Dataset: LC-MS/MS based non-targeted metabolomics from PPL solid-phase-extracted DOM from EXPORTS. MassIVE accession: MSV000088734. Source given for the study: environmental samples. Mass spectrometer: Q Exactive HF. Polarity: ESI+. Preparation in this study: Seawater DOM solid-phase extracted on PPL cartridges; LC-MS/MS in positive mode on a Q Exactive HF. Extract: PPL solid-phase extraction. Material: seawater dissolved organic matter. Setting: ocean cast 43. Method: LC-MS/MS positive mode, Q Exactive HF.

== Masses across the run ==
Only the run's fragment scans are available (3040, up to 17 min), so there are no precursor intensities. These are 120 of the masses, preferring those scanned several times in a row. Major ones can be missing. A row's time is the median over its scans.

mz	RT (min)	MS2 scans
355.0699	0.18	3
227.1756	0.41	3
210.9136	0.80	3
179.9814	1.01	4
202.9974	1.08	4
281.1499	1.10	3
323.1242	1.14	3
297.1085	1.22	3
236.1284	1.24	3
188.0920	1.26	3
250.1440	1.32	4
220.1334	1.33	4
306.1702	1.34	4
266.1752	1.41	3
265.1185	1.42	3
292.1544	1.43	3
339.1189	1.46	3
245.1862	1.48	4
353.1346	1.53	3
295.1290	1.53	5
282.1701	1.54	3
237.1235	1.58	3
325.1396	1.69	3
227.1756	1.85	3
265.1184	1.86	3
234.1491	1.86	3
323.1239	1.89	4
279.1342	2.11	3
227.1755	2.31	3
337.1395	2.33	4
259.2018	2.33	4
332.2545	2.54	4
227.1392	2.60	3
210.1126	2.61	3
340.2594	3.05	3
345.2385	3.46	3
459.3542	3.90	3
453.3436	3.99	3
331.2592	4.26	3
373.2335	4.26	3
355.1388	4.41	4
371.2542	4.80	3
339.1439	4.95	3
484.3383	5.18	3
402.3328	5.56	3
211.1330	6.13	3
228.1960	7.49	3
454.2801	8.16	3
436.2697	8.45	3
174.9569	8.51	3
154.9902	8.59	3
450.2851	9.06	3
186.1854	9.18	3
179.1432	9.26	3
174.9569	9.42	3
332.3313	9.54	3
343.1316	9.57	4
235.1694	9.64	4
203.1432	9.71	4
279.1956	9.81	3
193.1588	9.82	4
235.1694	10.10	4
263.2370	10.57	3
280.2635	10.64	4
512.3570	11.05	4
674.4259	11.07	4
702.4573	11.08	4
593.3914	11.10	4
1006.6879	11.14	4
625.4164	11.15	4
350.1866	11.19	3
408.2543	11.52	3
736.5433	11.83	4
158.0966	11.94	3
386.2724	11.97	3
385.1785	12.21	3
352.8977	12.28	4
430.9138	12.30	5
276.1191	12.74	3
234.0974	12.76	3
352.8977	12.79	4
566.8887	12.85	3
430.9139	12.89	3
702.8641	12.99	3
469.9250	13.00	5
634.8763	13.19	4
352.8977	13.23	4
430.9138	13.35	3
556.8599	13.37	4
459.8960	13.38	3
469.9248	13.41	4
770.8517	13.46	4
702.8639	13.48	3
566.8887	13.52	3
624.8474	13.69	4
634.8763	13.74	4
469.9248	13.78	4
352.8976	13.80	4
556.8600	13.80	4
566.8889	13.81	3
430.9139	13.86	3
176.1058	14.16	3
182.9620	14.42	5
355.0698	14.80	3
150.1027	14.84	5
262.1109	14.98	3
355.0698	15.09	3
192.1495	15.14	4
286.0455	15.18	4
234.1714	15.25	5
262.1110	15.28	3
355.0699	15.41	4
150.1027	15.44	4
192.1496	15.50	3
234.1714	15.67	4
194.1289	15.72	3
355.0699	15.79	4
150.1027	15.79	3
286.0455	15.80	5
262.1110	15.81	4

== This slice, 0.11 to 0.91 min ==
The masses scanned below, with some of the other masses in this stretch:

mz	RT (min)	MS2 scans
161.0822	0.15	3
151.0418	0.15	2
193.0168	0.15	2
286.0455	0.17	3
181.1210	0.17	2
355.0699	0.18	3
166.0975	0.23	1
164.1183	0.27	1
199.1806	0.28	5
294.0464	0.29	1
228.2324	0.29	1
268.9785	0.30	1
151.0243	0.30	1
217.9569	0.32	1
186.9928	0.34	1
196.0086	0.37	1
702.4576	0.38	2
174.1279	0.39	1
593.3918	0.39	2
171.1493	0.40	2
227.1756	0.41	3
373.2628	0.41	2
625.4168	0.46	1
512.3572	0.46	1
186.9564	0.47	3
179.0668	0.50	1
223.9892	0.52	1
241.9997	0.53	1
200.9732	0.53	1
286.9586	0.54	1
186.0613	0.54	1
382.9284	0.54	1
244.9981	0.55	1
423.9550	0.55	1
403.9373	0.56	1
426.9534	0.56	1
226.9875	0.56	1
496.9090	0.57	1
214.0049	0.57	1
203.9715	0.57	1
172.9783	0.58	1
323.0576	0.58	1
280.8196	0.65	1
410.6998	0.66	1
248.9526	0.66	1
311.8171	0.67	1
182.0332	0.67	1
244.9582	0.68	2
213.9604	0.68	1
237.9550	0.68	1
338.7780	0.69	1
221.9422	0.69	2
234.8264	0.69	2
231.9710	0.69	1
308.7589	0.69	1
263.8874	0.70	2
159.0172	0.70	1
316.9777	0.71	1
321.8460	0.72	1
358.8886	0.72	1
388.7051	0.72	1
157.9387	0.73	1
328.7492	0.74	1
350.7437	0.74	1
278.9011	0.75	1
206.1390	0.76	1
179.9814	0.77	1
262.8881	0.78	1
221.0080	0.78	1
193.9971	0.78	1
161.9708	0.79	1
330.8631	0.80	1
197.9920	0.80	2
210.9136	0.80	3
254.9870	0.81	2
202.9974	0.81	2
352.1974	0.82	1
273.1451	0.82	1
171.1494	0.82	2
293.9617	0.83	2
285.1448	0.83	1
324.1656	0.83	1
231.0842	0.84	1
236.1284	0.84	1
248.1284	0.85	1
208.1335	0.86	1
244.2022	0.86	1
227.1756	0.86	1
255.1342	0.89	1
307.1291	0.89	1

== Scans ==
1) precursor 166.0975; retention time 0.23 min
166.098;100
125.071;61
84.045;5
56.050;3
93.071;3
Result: The ion is C8H12N3O+. Confidence 0.98.
Peak assignments: 56.050 C3H6N+; 84.045 C4H6NO+; 93.071 C7H9+; 125.071 C6H9N2O+; 166.098 C8H12N3O+ (precursor)

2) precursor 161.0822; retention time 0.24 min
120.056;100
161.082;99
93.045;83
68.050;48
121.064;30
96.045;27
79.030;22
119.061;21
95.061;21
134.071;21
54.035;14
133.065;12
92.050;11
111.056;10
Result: The ion is C8H9N4+. Confidence 1.00.
Peak assignments: 54.035 C3H4N+; 68.050 C4H6N+; 79.030 C4H3N2+; 92.050 C6H6N+; 93.045 C5H5N2+; 95.061 C5H7N2+; 119.061 C7H7N2+; 120.056 C6H6N3+; 121.064 C6H7N3+•; 133.065 C7H7N3+•; 134.071 C7H8N3+; 161.082 C8H9N4+ (precursor)

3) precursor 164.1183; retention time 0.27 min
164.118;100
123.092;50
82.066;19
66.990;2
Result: The ion is C9H14N3+. Confidence 0.99.
Peak assignments: 82.066 C5H8N+; 123.092 C7H11N2+; 164.118 C9H14N3+ (precursor)

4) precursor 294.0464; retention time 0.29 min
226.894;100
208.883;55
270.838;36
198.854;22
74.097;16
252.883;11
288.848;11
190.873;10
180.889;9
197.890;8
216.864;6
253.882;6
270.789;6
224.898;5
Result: Likely inorganic or metal-containing ion. Confidence 0.80.

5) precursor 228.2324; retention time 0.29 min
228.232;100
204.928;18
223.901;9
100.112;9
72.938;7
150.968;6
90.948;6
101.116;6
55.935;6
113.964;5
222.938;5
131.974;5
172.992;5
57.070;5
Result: Small ions: 100.112 C6H14N+, 57.070 C4H9+.

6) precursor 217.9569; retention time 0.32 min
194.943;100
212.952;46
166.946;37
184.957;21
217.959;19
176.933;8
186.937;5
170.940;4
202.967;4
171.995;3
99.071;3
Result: Likely inorganic or metal-containing ion. Confidence 0.80.

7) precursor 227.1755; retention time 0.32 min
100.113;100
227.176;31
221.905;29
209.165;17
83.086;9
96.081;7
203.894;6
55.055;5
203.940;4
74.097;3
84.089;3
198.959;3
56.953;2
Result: The ion is C12H23N2O2+. Confidence 0.99.
Peak assignments: 55.055 C4H7+; 83.086 C6H11+; 96.081 C6H10N+; 100.113 C6H14N+; 209.165 C12H21N2O+; 227.176 C12H23N2O2+ (precursor)
Possible structures for C12H22N2O2 [M+H]+ (probability): 1,8-diazacyclotetradecane-2,7-dione, O=C1CCCCC(=O)NCCCCCCN1, p=0.38; none of these, p=0.62

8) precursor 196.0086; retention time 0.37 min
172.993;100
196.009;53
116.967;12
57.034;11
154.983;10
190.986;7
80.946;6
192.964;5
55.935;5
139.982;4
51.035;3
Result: Likely inorganic or metal-containing ion. Confidence 0.80.

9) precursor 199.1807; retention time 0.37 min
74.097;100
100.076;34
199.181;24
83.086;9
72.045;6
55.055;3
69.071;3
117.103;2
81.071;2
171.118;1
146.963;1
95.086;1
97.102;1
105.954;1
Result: Likely formula C11H22N2O ([M+H]+, ion C11H23N2O+). Confidence 0.96. Class: Organic carbonic acids and derivatives.
Peak assignments: 72.045 C3H6NO+; 74.097 C4H12N+; 83.086 C6H11+; 100.076 C5H10NO+; 199.181 C11H23N2O+ (precursor)
Possible structures for C11H22N2O [M+H]+ (probability): 3-cyclohexyl-1,1-diethylurea, CCN(CC)C(=O)NC1CCCCC1, p=0.20; none of these, p=0.80

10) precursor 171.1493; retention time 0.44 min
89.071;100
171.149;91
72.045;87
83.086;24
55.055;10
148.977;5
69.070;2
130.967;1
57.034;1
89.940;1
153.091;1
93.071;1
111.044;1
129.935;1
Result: Likely formula C9H18N2O ([M+H]+, ion C9H19N2O+). Confidence 0.90.
Peak assignments: 55.055 C4H7+; 72.045 C3H6NO+; 83.086 C6H11+; 89.071 C3H9N2O+; 171.149 C9H19N2O+ (precursor)
Possible structures for C9H18N2O [M+H]+ (probability): 3-Cyclohexyl-1,1-dimethylurea, CN(C)C(=O)NC1CCCCC1, p=0.14; none of these, p=0.86

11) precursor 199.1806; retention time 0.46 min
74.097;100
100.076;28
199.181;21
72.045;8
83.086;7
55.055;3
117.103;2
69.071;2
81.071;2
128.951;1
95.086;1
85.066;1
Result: Likely formula C11H22N2O ([M+H]+, ion C11H23N2O+). Confidence 0.96. Class: Organic carbonic acids and derivatives.
Peak assignments: 72.045 C3H6NO+; 74.097 C4H12N+; 83.086 C6H11+; 100.076 C5H10NO+; 199.181 C11H23N2O+ (precursor)
Possible structures for C11H22N2O [M+H]+ (probability): 3-cyclohexyl-1,1-diethylurea, CCN(CC)C(=O)NC1CCCCC1, p=0.20; none of these, p=0.80

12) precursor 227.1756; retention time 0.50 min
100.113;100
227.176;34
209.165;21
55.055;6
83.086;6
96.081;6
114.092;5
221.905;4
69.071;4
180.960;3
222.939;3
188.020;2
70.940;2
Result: The ion is C12H23N2O2+. Confidence 1.00.
Peak assignments: 55.055 C4H7+; 69.071 C5H9+; 83.086 C6H11+; 96.081 C6H10N+; 100.113 C6H14N+; 114.092 C6H12NO+; 209.165 C12H21N2O+; 227.176 C12H23N2O2+ (precursor)

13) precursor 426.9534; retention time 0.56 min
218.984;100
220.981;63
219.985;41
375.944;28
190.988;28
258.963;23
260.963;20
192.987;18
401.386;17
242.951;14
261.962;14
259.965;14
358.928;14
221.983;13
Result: Likely inorganic or metal-containing ion. Confidence 0.80.

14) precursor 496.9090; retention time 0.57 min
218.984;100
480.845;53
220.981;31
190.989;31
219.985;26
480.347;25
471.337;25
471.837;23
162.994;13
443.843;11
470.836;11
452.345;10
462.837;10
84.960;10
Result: Likely inorganic or metal-containing ion. Confidence 0.80.

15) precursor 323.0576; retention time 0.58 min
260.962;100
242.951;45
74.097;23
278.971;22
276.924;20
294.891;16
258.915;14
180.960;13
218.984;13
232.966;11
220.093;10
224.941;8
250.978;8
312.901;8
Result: Likely inorganic or metal-containing ion. Confidence 0.80.

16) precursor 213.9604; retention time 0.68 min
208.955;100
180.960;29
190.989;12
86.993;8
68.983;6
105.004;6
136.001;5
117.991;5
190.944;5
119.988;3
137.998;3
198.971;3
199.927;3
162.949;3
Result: Likely inorganic or metal-containing ion. Confidence 0.80.

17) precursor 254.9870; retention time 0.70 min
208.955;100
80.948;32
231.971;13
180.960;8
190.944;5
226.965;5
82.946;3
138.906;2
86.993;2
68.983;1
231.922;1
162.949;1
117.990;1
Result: Likely inorganic or metal-containing ion. Confidence 0.80.

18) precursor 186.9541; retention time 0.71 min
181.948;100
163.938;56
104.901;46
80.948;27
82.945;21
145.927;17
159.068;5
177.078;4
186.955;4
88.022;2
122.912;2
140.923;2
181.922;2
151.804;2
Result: Likely inorganic or metal-containing ion. Confidence 0.80.

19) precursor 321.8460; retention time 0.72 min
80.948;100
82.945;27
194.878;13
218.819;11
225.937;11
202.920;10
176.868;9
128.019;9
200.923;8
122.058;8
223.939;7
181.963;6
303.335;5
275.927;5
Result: Likely inorganic or metal-containing ion. Confidence 0.80.

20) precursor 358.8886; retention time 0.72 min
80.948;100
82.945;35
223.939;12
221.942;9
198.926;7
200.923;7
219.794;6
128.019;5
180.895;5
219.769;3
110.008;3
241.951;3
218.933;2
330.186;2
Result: Likely inorganic or metal-containing ion. Confidence 0.80.

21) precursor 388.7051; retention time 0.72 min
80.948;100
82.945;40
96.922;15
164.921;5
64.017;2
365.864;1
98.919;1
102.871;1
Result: Likely inorganic or metal-containing ion. Confidence 0.80.

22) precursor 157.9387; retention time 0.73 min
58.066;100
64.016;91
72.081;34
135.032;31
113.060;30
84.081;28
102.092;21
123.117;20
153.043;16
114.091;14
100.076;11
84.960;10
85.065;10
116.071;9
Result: Not annotated.

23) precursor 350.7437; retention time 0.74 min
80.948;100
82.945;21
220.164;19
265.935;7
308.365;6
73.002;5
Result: Likely inorganic or metal-containing ion. Confidence 0.65.

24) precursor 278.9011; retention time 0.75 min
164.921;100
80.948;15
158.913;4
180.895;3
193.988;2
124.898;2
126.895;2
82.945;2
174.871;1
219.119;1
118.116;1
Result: Likely inorganic or metal-containing ion. Confidence 0.80.

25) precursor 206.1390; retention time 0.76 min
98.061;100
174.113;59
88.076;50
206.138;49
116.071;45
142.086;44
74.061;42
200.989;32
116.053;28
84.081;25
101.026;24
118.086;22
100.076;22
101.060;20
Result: Likely formula C9H19NO4 ([M+H]+, ion C9H20NO4+). Confidence 0.75.
Peak assignments: 74.061 C3H8NO+; 84.081 C5H10N+; 88.076 C4H10NO+; 98.061 C5H8NO+; 100.076 C5H10NO+; 101.060 C5H9O2+; 116.071 C5H10NO2+; 118.086 C5H12NO2+; 142.086 C7H12NO2+; 174.113 C8H16NO3+; 206.138 C9H20NO4+ (precursor)
Possible structures for C9H19NO4 [M+H]+ (probability): 4-(dimethylamino)-2-methoxy-6-methyloxane-3,5-diol, COC1OC(C)C(O)C(N(C)C)C1O, p=0.17; none of these, p=0.83

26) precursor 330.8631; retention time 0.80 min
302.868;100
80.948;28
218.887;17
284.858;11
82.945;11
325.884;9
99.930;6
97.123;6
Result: Likely inorganic or metal-containing ion. Confidence 0.80.

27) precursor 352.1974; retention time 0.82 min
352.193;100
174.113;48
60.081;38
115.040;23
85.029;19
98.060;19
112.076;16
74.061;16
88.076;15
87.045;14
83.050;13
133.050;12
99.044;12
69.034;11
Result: Ranked ion formulas (unconfirmed): C15H30NO8+, score 0.73. Under C15H30NO8+: assigned ions: 174.113 C8H16NO3+, 133.050 C5H9O4+, 115.040 C5H7O3+, 112.076 C6H10NO+, 99.044 C5H7O2+, 98.060 C5H8NO+, 88.076 C4H10NO+, 87.045 C4H7O2+, 85.029 C4H5O2+, 83.050 C5H7O+, 74.061 C3H8NO+, 69.034 C4H5O+, 60.081 C3H10N+.

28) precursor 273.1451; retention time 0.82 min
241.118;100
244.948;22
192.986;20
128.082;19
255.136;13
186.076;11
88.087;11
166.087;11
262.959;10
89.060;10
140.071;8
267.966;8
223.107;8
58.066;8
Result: Precursor loses H2O to 255.136. Small ions: 166.087 C9H12NO2+, 140.071 C7H10NO2+, 128.082 C5H10N3O+, 89.060 C4H9O2+, 88.087 C3H10N3+.

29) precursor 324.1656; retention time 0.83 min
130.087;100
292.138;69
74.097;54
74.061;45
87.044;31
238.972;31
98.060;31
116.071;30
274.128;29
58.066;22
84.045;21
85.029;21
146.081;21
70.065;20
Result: Likely formula C13H25NO8 ([M+H]+, ion C13H26NO8+). Confidence 0.92. Class: Organooxygen compounds. A better scan would help confirm this.
Peak assignments: 58.066 C3H8N+; 70.065 C4H8N+; 74.061 C3H8NO+; 74.097 C4H12N+; 84.045 C4H6NO+; 85.029 C4H5O2+; 87.044 C4H7O2+; 98.060 C5H8NO+; 116.071 C5H10NO2+; 130.087 C6H12NO2+; 146.081 C6H12NO3+

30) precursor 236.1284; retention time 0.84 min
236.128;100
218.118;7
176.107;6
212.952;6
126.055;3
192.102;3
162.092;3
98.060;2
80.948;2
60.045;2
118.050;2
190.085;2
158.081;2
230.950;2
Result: The ion is C13H18NO3+. Confidence 0.99.
Peak assignments: 60.045 C2H6NO+; 98.060 C5H8NO+; 118.050 C4H8NO3+; 126.055 C6H8NO2+; 158.081 C7H12NO3+; 162.092 C10H12NO+; 192.102 C11H14NO2+; 218.118 C13H16NO2+; 236.128 C13H18NO3+ (precursor)

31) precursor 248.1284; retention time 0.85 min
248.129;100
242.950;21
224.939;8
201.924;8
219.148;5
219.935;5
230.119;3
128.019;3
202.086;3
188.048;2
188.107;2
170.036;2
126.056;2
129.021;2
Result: Tentative composition C14H18NO3+. A better scan would help confirm this.

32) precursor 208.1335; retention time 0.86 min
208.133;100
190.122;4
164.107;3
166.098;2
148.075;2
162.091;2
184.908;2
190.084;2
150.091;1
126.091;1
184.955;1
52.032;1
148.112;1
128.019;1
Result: The ion is C12H18NO2+.

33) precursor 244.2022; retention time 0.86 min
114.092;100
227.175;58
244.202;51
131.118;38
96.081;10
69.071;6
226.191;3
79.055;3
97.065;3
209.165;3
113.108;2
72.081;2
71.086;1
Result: The ion is C12H26N3O2+. Confidence 1.00.
Peak assignments: 69.071 C5H9+; 96.081 C6H10N+; 114.092 C6H12NO+; 131.118 C6H15N2O+; 227.175 C12H23N2O2+; 244.202 C12H26N3O2+ (precursor)

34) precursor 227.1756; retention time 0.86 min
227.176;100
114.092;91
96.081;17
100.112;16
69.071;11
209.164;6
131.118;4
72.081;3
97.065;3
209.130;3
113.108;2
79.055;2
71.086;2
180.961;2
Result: The ion is C12H23N2O2+. Confidence 0.98.
Peak assignments: 69.071 C5H9+; 96.081 C6H10N+; 100.112 C6H14N+; 114.092 C6H12NO+; 131.118 C6H15N2O+; 227.176 C12H23N2O2+ (precursor)

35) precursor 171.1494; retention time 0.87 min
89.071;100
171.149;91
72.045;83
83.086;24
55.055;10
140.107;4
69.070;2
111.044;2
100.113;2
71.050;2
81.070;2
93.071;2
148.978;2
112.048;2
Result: Likely formula C9H18N2O ([M+H]+, ion C9H19N2O+). Confidence 0.90.
Peak assignments: 55.055 C4H7+; 72.045 C3H6NO+; 83.086 C6H11+; 89.071 C3H9N2O+; 171.149 C9H19N2O+ (precursor)
Possible structures for C9H18N2O [M+H]+ (probability): 3-Cyclohexyl-1,1-dimethylurea, CN(C)C(=O)NC1CCCCC1, p=0.14; none of these, p=0.86

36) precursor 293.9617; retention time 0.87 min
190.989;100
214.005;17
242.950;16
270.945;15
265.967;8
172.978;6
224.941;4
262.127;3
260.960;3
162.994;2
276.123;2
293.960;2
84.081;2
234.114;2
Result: Likely inorganic or metal-containing ion. Confidence 0.80.

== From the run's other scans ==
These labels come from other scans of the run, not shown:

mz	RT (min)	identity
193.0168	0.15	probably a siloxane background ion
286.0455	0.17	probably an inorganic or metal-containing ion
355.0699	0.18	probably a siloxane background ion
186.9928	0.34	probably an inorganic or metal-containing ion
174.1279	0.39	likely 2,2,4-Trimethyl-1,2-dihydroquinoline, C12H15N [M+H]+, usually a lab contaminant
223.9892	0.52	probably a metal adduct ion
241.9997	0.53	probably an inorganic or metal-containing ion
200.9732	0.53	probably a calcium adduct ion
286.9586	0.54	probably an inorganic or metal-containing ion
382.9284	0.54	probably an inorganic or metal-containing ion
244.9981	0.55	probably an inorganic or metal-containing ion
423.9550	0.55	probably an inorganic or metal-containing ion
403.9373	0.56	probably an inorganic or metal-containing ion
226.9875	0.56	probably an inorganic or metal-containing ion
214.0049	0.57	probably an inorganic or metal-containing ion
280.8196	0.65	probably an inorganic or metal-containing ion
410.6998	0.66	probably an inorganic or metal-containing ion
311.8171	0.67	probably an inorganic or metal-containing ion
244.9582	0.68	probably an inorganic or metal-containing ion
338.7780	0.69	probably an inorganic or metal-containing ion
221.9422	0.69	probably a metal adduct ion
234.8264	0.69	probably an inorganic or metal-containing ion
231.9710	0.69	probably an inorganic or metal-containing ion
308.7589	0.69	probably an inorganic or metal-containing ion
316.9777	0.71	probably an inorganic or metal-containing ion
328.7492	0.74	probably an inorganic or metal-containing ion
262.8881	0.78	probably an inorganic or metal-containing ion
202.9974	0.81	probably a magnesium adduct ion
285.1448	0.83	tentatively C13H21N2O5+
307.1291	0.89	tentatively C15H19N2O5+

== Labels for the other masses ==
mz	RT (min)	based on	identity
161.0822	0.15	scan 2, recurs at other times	C8H9N4+ (perhaps background, or a peak's tail)
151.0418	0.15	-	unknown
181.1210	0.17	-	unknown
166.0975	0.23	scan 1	C8H12N3O+
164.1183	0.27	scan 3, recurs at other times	C9H14N3+ (perhaps background, or a peak's tail)
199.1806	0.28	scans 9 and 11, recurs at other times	probably C11H22N2O [M+H]+ (perhaps background, or a peak's tail)
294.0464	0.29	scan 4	probably an inorganic or metal-containing ion
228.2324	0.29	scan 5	unknown
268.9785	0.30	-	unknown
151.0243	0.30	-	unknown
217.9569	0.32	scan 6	probably an inorganic or metal-containing ion
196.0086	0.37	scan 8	probably an inorganic or metal-containing ion
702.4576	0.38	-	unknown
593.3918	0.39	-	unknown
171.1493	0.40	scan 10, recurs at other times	probably C9H18N2O [M+H]+ (perhaps background, or a peak's tail)
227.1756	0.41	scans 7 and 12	C12H23N2O2+
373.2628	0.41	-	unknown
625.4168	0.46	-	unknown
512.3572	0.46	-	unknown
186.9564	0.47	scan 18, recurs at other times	probably an inorganic or metal-containing ion (perhaps background, or a peak's tail)
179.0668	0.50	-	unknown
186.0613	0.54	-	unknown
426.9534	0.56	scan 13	probably an inorganic or metal-containing ion
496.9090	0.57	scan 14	probably an inorganic or metal-containing ion
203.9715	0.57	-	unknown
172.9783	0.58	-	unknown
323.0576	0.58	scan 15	probably an inorganic or metal-containing ion
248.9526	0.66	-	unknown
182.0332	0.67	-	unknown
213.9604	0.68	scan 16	probably an inorganic or metal-containing ion
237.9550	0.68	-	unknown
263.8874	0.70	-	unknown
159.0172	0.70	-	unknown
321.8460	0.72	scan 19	probably an inorganic or metal-containing ion
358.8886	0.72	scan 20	probably an inorganic or metal-containing ion
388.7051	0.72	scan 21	probably an inorganic or metal-containing ion
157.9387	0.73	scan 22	unknown
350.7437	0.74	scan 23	probably an inorganic or metal-containing ion
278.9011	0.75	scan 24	probably an inorganic or metal-containing ion
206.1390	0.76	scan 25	probably C9H19NO4 [M+H]+
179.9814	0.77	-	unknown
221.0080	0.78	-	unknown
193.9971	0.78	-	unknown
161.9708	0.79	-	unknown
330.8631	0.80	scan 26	probably an inorganic or metal-containing ion
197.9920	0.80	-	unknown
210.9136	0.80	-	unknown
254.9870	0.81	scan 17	probably an inorganic or metal-containing ion
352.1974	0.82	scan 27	unknown
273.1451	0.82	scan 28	unknown
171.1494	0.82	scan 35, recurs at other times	probably C9H18N2O [M+H]+ (perhaps background, or a peak's tail)
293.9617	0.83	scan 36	probably an inorganic or metal-containing ion
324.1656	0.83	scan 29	probably C13H25NO8 [M+H]+
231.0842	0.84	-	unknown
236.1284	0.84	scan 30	C13H18NO3+
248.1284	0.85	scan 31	tentatively C14H18NO3+
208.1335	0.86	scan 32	probably C12H18NO2+
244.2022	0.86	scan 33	C12H26N3O2+
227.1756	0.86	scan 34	C12H23N2O2+
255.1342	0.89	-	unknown